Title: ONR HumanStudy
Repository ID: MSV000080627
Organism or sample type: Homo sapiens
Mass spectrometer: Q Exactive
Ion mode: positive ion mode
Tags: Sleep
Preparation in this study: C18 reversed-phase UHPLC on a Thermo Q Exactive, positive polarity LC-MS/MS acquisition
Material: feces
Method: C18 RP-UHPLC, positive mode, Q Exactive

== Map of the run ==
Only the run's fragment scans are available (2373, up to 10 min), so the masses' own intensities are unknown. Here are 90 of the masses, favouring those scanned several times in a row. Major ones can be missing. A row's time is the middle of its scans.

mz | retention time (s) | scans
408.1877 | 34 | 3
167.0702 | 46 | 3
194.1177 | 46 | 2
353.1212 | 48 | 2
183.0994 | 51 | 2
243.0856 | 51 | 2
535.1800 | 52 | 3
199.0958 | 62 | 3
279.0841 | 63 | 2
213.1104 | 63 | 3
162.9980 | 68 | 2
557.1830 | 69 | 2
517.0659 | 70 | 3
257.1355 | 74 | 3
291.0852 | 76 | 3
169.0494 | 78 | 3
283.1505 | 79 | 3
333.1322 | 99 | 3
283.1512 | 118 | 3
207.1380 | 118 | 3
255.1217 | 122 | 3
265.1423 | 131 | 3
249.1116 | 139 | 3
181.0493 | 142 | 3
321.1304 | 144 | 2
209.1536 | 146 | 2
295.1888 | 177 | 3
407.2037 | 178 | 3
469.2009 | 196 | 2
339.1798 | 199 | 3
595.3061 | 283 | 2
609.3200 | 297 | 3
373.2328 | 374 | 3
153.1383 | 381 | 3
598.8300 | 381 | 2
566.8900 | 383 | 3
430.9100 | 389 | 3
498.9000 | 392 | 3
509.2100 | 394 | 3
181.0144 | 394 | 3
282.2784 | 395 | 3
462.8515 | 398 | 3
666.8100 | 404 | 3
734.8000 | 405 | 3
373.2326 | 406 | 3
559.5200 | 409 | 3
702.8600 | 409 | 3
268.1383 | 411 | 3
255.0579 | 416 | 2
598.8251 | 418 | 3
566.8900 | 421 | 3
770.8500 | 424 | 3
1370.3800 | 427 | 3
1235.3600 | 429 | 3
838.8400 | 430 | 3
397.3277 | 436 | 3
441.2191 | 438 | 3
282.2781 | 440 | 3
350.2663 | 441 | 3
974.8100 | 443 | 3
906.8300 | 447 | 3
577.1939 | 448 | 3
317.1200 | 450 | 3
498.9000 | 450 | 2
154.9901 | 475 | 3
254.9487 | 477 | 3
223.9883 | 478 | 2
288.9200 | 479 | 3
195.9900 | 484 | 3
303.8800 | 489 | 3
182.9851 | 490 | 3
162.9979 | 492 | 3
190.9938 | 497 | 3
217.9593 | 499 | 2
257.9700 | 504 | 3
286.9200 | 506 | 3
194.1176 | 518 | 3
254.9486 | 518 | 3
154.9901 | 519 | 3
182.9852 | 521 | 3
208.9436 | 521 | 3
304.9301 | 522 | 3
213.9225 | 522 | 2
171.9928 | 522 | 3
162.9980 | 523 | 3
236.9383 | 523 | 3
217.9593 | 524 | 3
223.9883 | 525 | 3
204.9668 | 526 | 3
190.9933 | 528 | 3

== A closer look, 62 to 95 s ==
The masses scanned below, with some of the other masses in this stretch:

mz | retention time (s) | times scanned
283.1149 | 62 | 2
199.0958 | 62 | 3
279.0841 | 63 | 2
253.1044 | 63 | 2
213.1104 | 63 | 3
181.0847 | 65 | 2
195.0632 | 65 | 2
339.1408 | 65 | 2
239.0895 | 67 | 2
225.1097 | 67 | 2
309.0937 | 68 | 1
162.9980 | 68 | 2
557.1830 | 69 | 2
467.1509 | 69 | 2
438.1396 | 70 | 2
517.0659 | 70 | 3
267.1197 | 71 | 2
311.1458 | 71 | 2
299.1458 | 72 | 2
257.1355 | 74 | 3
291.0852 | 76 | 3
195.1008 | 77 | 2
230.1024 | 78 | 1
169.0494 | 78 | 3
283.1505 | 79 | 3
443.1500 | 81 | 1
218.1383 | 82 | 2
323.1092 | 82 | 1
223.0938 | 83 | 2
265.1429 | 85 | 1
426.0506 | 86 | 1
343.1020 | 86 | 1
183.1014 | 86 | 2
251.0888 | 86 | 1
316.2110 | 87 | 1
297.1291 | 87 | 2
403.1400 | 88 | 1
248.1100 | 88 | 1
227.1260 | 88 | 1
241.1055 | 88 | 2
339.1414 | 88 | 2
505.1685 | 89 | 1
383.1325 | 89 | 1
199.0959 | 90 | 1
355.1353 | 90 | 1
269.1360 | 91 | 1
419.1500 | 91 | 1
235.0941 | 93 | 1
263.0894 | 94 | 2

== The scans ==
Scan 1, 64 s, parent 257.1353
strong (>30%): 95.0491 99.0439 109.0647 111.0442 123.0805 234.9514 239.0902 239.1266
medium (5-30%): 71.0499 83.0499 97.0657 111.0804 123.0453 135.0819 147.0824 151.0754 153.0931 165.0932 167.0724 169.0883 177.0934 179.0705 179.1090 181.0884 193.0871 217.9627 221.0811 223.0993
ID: No confident match or formula.

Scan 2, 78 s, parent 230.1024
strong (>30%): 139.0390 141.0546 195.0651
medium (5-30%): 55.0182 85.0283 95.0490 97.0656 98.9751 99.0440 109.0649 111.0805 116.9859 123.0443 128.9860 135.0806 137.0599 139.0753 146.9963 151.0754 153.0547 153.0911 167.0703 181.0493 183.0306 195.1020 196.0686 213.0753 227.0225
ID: Tentative composition C10H16NO5+.
Peak assignments:
  55.0182: C3H3O+
  85.0283: C4H5O2+
  95.0490: C6H7O+
  97.0656: C6H9O+
  99.0440: C5H7O2+
  109.0649: C7H9O+
  111.0805: C7H11O+
  123.0443: C7H7O2+
  137.0599: C8H9O2+ (C2H7NO3 lost)
  139.0390: C7H7O3+ (C3H9NO2 lost)
  139.0753: C8H11O2+ (C2H5NO3 lost)
  141.0546: C7H9O3+ (C3H7NO2 lost)
  151.0754: C9H11O2+ (CH5NO3 lost)
  153.0547: C8H9O3+ (C2H7NO2 lost)
  167.0703: C9H11O3+ (CH5NO2 lost)
  181.0493: C9H9O4+
  195.0651: C10H11O4+ (H2O + NH3 lost)
  213.0753: C10H13O5+ (NH3 lost)

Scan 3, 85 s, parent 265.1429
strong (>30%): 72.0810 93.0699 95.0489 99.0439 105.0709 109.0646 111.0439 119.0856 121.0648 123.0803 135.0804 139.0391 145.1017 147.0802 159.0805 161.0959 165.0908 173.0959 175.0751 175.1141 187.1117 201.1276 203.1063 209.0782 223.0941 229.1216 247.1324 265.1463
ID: Likely formula C15H20O4 ([M+H]+, ion C15H21O4+).
Peak assignments:
  93.0699: C7H9+
  95.0489: C6H7O+
  99.0439: C5H7O2+
  105.0709: C8H9+
  109.0646: C7H9O+
  111.0439: C6H7O2+
  119.0856: C9H11+
  121.0648: C8H9O+
  139.0391: C7H7O3+
  145.1017: C11H13+
  147.0802: C10H11O+
  159.0805: C11H11O+
  161.0959: C11H13O+
  165.0908: C10H13O2+
  173.0959: C12H13O+ (C3H8O3 lost)
  175.0751: C11H11O2+ (C4H10O2 lost)
  187.1117: C13H15O+ (C2H6O3 lost)
  201.1276: C14H17O+ (CH2O2 + H2O lost)
  203.1063: C13H15O2+ (C2H6O2 lost)
  229.1216: C15H17O2+ (2 H2O lost)
  247.1324: C15H19O3+ (H2O lost)
  265.1463: C15H21O4+ precursor

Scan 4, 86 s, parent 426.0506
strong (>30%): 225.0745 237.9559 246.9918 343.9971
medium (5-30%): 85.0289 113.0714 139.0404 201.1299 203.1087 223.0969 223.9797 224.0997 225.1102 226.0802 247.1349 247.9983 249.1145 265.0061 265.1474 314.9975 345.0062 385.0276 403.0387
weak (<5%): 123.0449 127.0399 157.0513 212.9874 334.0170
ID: By mass alone: 113.0714 C5H9N2O+, 85.0289 C4H5O2+.

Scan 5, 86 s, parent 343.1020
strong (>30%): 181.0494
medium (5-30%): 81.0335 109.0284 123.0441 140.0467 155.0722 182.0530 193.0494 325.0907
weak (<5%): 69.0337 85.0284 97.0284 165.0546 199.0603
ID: [M+H-H2O]+ of C15H20O10; a weak lead is COc1cc(C(=O)OCC2OC(O)C(O)C(O)C2O)cc(OC)c1O or something close to it. Class: Tannins.
Structure candidates for C15H20O10 [M+H-H2O]+, most likely first:
  0.35 COc1cc(C(=O)OCC2OC(O)C(O)C(O)C2O)cc(OC)c1O
  0.05 Benzoic acid + 1O, 2MeO, O-Hex, COc1cc(C(=O)OC2OC(CO)C(O)C(O)C2O)cc(OC)c1O
  0.60 not listed
Peak assignments:
  81.0335: C5H5O+
  109.0284: C6H5O2+
  123.0441: C7H7O2+
  181.0494: C9H9O4+
  193.0494: C10H9O4+
  199.0603: C9H11O5+
  325.0907: C15H17O8+ (H2O lost)

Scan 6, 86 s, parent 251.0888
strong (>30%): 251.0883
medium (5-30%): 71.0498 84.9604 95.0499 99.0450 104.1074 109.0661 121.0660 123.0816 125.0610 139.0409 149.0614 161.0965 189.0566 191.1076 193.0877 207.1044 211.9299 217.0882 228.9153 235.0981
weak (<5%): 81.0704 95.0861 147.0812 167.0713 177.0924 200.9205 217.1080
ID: The ion is C11H16NaO5+. Another ion of the same compound would help confirm this.

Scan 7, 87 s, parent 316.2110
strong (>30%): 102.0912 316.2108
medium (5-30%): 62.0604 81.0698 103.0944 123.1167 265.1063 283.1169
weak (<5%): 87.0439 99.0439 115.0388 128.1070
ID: Likely formula C16H29NO5 ([M+H]+, ion C16H30NO5+). Class: Fatty Acyls.
Structure candidates for C16H29NO5 [M+H]+, most likely first:
  0.11 COC(=O)CCC(=O)OCCN1C(C)(C)CC(O)CC1(C)C
  0.03 CC1(C)CC(OC(=O)CCCC(=O)O)CC(C)(C)N1CCO (in silico)
  0.03 COC(=O)CCC(=O)OC1CC(C)(C)N(CCO)C(C)(C)C1 (in silico)
  0.83 not listed
Peak assignments:
  62.0604: C2H8NO+
  81.0698: C6H9+
  99.0439: C5H7O2+
  102.0912: C5H12NO+
  123.1167: C9H15+
  316.2108: C16H30NO5+ precursor

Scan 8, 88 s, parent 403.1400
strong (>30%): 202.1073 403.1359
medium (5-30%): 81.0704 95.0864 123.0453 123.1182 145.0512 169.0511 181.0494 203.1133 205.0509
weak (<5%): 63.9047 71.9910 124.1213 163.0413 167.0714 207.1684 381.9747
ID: By mass alone: 123.1182 C9H15+, 95.0864 C7H11+, 81.0704 C6H9+. Tentative formulas, best first: C22H19N4O4+ 0.12.

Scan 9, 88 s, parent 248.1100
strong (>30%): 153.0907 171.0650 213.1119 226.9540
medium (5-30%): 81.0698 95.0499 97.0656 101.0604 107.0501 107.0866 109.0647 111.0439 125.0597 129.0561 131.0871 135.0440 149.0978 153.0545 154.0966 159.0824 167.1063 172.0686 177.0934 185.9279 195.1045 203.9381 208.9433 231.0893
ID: Tentative composition C13H15N2O3+. The selected precursor is its M+1 isotope peak.

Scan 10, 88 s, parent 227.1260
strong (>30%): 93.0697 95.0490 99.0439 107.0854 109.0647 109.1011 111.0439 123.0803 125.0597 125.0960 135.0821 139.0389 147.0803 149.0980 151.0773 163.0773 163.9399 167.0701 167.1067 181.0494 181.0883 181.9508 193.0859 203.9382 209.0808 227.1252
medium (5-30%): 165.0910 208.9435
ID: By mass alone: 109.1011 C8H13+, 107.0854 C8H11+, 93.0697 C7H9+.

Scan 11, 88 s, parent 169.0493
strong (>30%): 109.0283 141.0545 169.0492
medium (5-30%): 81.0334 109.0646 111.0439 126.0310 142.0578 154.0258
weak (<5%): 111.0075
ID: Likely formula C8H8O4 ([M+H]+, ion C8H9O4+).
Peak assignments:
  81.0334: C5H5O+ (C3H4O3 lost)
  109.0283: C6H5O2+ (C2H4O2 lost)
  111.0439: C6H7O2+ (C2H2O2 lost)
  141.0545: C7H9O3+ (CO lost)
  169.0492: C8H9O4+ precursor

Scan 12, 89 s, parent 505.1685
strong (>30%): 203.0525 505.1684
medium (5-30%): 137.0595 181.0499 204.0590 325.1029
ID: Formula C23H30O11, ion [M+Na]+. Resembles Hovetrichoside A (COc1cc(C(CO)C(OC2OC(CO)C(O)C(O)C2O)c2ccc(O)c(OC)c2)ccc1O) but not peak for peak; possibly an isomer. Belongs to Phenylpropanoids and polyketides > Stilbenes.
Peak assignments:
  137.0595: C8H9O2+
  203.0525: C6H12NaO6+
  505.1684: C23H30NaO11+ precursor

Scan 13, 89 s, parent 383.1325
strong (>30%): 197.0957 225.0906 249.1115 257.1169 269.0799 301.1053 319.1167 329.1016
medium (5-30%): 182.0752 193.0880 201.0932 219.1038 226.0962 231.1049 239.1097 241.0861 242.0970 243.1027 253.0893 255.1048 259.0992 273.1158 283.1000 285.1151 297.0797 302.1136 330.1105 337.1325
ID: Tentative composition C18H23O9+.
Peak assignments:
  197.0957: C14H13O+
  225.0906: C15H13O2+
  241.0861: C15H13O3+
  243.1027: C15H15O3+
  249.1115: C14H17O4+
  253.0893: C9H17O8+
  257.1169: C16H17O3+
  269.0799: C16H13O4+
  283.1000: C10H19O9+
  301.1053: C17H17O5+
  319.1167: C17H19O6+ (CH2O2 + H2O lost)
  329.1016: C18H17O6+ (3 H2O lost)

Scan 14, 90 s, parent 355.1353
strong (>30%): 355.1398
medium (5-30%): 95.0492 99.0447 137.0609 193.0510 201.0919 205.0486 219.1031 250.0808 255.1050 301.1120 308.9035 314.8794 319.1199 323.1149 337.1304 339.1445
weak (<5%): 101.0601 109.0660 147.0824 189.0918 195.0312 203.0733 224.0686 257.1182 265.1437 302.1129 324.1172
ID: By mass alone: 109.0660 C7H9O+.

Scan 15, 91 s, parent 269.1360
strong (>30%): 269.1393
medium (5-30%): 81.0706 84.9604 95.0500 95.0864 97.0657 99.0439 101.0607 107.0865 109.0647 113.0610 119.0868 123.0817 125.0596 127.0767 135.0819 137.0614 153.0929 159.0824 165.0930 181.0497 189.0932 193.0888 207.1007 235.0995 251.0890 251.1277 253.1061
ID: By mass alone: 127.0767 C7H11O2+, 113.0610 C6H9O2+, 107.0865 C8H11+, 101.0607 C5H9O2+, 97.0657 C6H9O+, 95.0864 C7H11+, 81.0706 C6H9+. Tentative formulas, best first: C14H21O5+ 0.47.

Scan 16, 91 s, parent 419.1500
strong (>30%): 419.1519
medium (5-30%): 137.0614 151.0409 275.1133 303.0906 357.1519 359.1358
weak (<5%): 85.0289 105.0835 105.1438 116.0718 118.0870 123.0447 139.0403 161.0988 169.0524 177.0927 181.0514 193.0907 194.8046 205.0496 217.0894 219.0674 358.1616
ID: By mass alone: 118.0870 C5H12NO2+, 116.0718 C5H10NO2+, 85.0289 C4H5O2+.

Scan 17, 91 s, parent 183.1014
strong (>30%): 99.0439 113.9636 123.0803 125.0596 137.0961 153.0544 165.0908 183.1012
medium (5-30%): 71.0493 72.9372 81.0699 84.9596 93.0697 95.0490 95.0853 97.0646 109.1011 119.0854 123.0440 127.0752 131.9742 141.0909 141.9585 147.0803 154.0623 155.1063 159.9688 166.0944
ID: Likely formula C10H14O3 ([M+H]+, ion C10H15O3+).
Peak assignments:
  71.0493: C4H7O+
  81.0699: C6H9+
  93.0697: C7H9+ (C3H6O3 lost)
  95.0490: C6H7O+ (C4H8O2 lost)
  95.0853: C7H11+ (C3H4O3 lost)
  97.0646: C6H9O+ (C4H6O2 lost)
  99.0439: C5H7O2+ (C5H8O lost)
  109.1011: C8H13+ (C2H2O3 lost)
  119.0854: C9H11+ (CH2O2 + H2O lost)
  123.0440: C7H7O2+ (C3H8O lost)
  125.0596: C7H9O2+ (C3H6O lost)
  127.0752: C7H11O2+ (C3H4O lost)
  137.0961: C9H13O+ (CH2O2 lost)
  141.0909: C8H13O2+ (C2H2O lost)
  147.0803: C10H11O+ (2 H2O lost)
  153.0544: C8H9O3+ (C2H6 lost)
  155.1063: C9H15O2+ (CO lost)
  165.0908: C10H13O2+ (H2O lost)
  183.1012: C10H15O3+ precursor

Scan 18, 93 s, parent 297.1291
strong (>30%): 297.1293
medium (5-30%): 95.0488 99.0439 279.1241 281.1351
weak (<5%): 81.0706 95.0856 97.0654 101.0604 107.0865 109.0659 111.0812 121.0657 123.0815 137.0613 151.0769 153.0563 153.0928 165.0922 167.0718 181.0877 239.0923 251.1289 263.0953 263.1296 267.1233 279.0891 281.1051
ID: Tentative composition C14H21N2O3S+. A better scan would help confirm this.
Peak assignments:
  81.0706: C6H9+
  95.0488: C6H7O+
  95.0856: C7H11+
  97.0654: C6H9O+
  99.0439: C5H7O2+
  101.0604: C5H9O2+
  107.0865: C8H11+
  109.0659: C7H9O+
  111.0812: C7H11O+
  121.0657: C8H9O+
  165.0922: C10H13O2+
  181.0877: C7H17O3S+
  297.1293: C14H21N2O3S+ precursor

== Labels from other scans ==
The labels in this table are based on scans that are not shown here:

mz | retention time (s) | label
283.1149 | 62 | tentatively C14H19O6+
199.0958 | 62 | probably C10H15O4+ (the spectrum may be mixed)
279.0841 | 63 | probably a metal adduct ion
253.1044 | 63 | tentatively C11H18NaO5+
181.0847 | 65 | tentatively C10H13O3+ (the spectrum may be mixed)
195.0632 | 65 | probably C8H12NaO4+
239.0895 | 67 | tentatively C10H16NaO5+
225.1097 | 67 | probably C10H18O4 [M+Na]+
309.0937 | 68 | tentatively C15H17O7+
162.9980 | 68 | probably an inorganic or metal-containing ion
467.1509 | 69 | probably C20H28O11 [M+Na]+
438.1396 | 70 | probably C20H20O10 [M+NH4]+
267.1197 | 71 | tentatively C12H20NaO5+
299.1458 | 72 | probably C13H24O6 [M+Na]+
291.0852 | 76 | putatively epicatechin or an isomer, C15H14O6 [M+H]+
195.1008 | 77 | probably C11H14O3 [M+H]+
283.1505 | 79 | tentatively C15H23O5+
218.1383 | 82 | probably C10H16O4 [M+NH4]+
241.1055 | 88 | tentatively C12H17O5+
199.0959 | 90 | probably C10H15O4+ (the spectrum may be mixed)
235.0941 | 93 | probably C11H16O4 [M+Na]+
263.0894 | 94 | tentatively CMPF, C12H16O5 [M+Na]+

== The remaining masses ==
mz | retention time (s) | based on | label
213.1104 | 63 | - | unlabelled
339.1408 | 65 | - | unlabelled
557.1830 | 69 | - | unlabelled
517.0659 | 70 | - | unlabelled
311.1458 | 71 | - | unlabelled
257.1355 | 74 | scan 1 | unlabelled
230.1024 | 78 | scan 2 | tentatively C10H16NO5+
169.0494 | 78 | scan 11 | probably C8H8O4 [M+H]+
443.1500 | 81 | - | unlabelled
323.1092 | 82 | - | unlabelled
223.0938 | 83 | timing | probably [M+Na]+ of the molecule that gives 218.1383 (C10H16O4)
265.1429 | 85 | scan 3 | probably C15H20O4 [M+H]+
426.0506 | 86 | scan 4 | unlabelled
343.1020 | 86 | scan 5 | tentatively COc1cc(C(=O)OCC2OC(O)C(O)C(O)C2O)cc(OC)c1O or an isomer, C15H20O10 [M+H-H2O]+
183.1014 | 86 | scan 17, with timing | probably [M+H-H2O]+ of the molecule that gives 218.1383 (C10H16O4)
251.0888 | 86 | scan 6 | probably C11H16NaO5+
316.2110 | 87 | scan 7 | probably C16H29NO5 [M+H]+
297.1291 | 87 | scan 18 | tentatively C14H21N2O3S+
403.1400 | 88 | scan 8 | unlabelled
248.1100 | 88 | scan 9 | perhaps an isotope peak of C13H15N2O3+
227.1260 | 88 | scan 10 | unlabelled
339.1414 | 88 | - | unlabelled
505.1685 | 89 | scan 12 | tentatively Hovetrichoside A or an isomer, C23H30O11 [M+Na]+
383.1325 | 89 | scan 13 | tentatively C18H23O9+
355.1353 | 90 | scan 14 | unlabelled
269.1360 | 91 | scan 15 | unlabelled
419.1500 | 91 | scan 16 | unlabelled

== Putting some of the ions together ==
- At 82 s, 3 masses probably come from one molecule, C10H16O4: 218.1383 [M+NH4]+, 223.0938 [M+Na]+ and 183.1014 [M+H-H2O]+.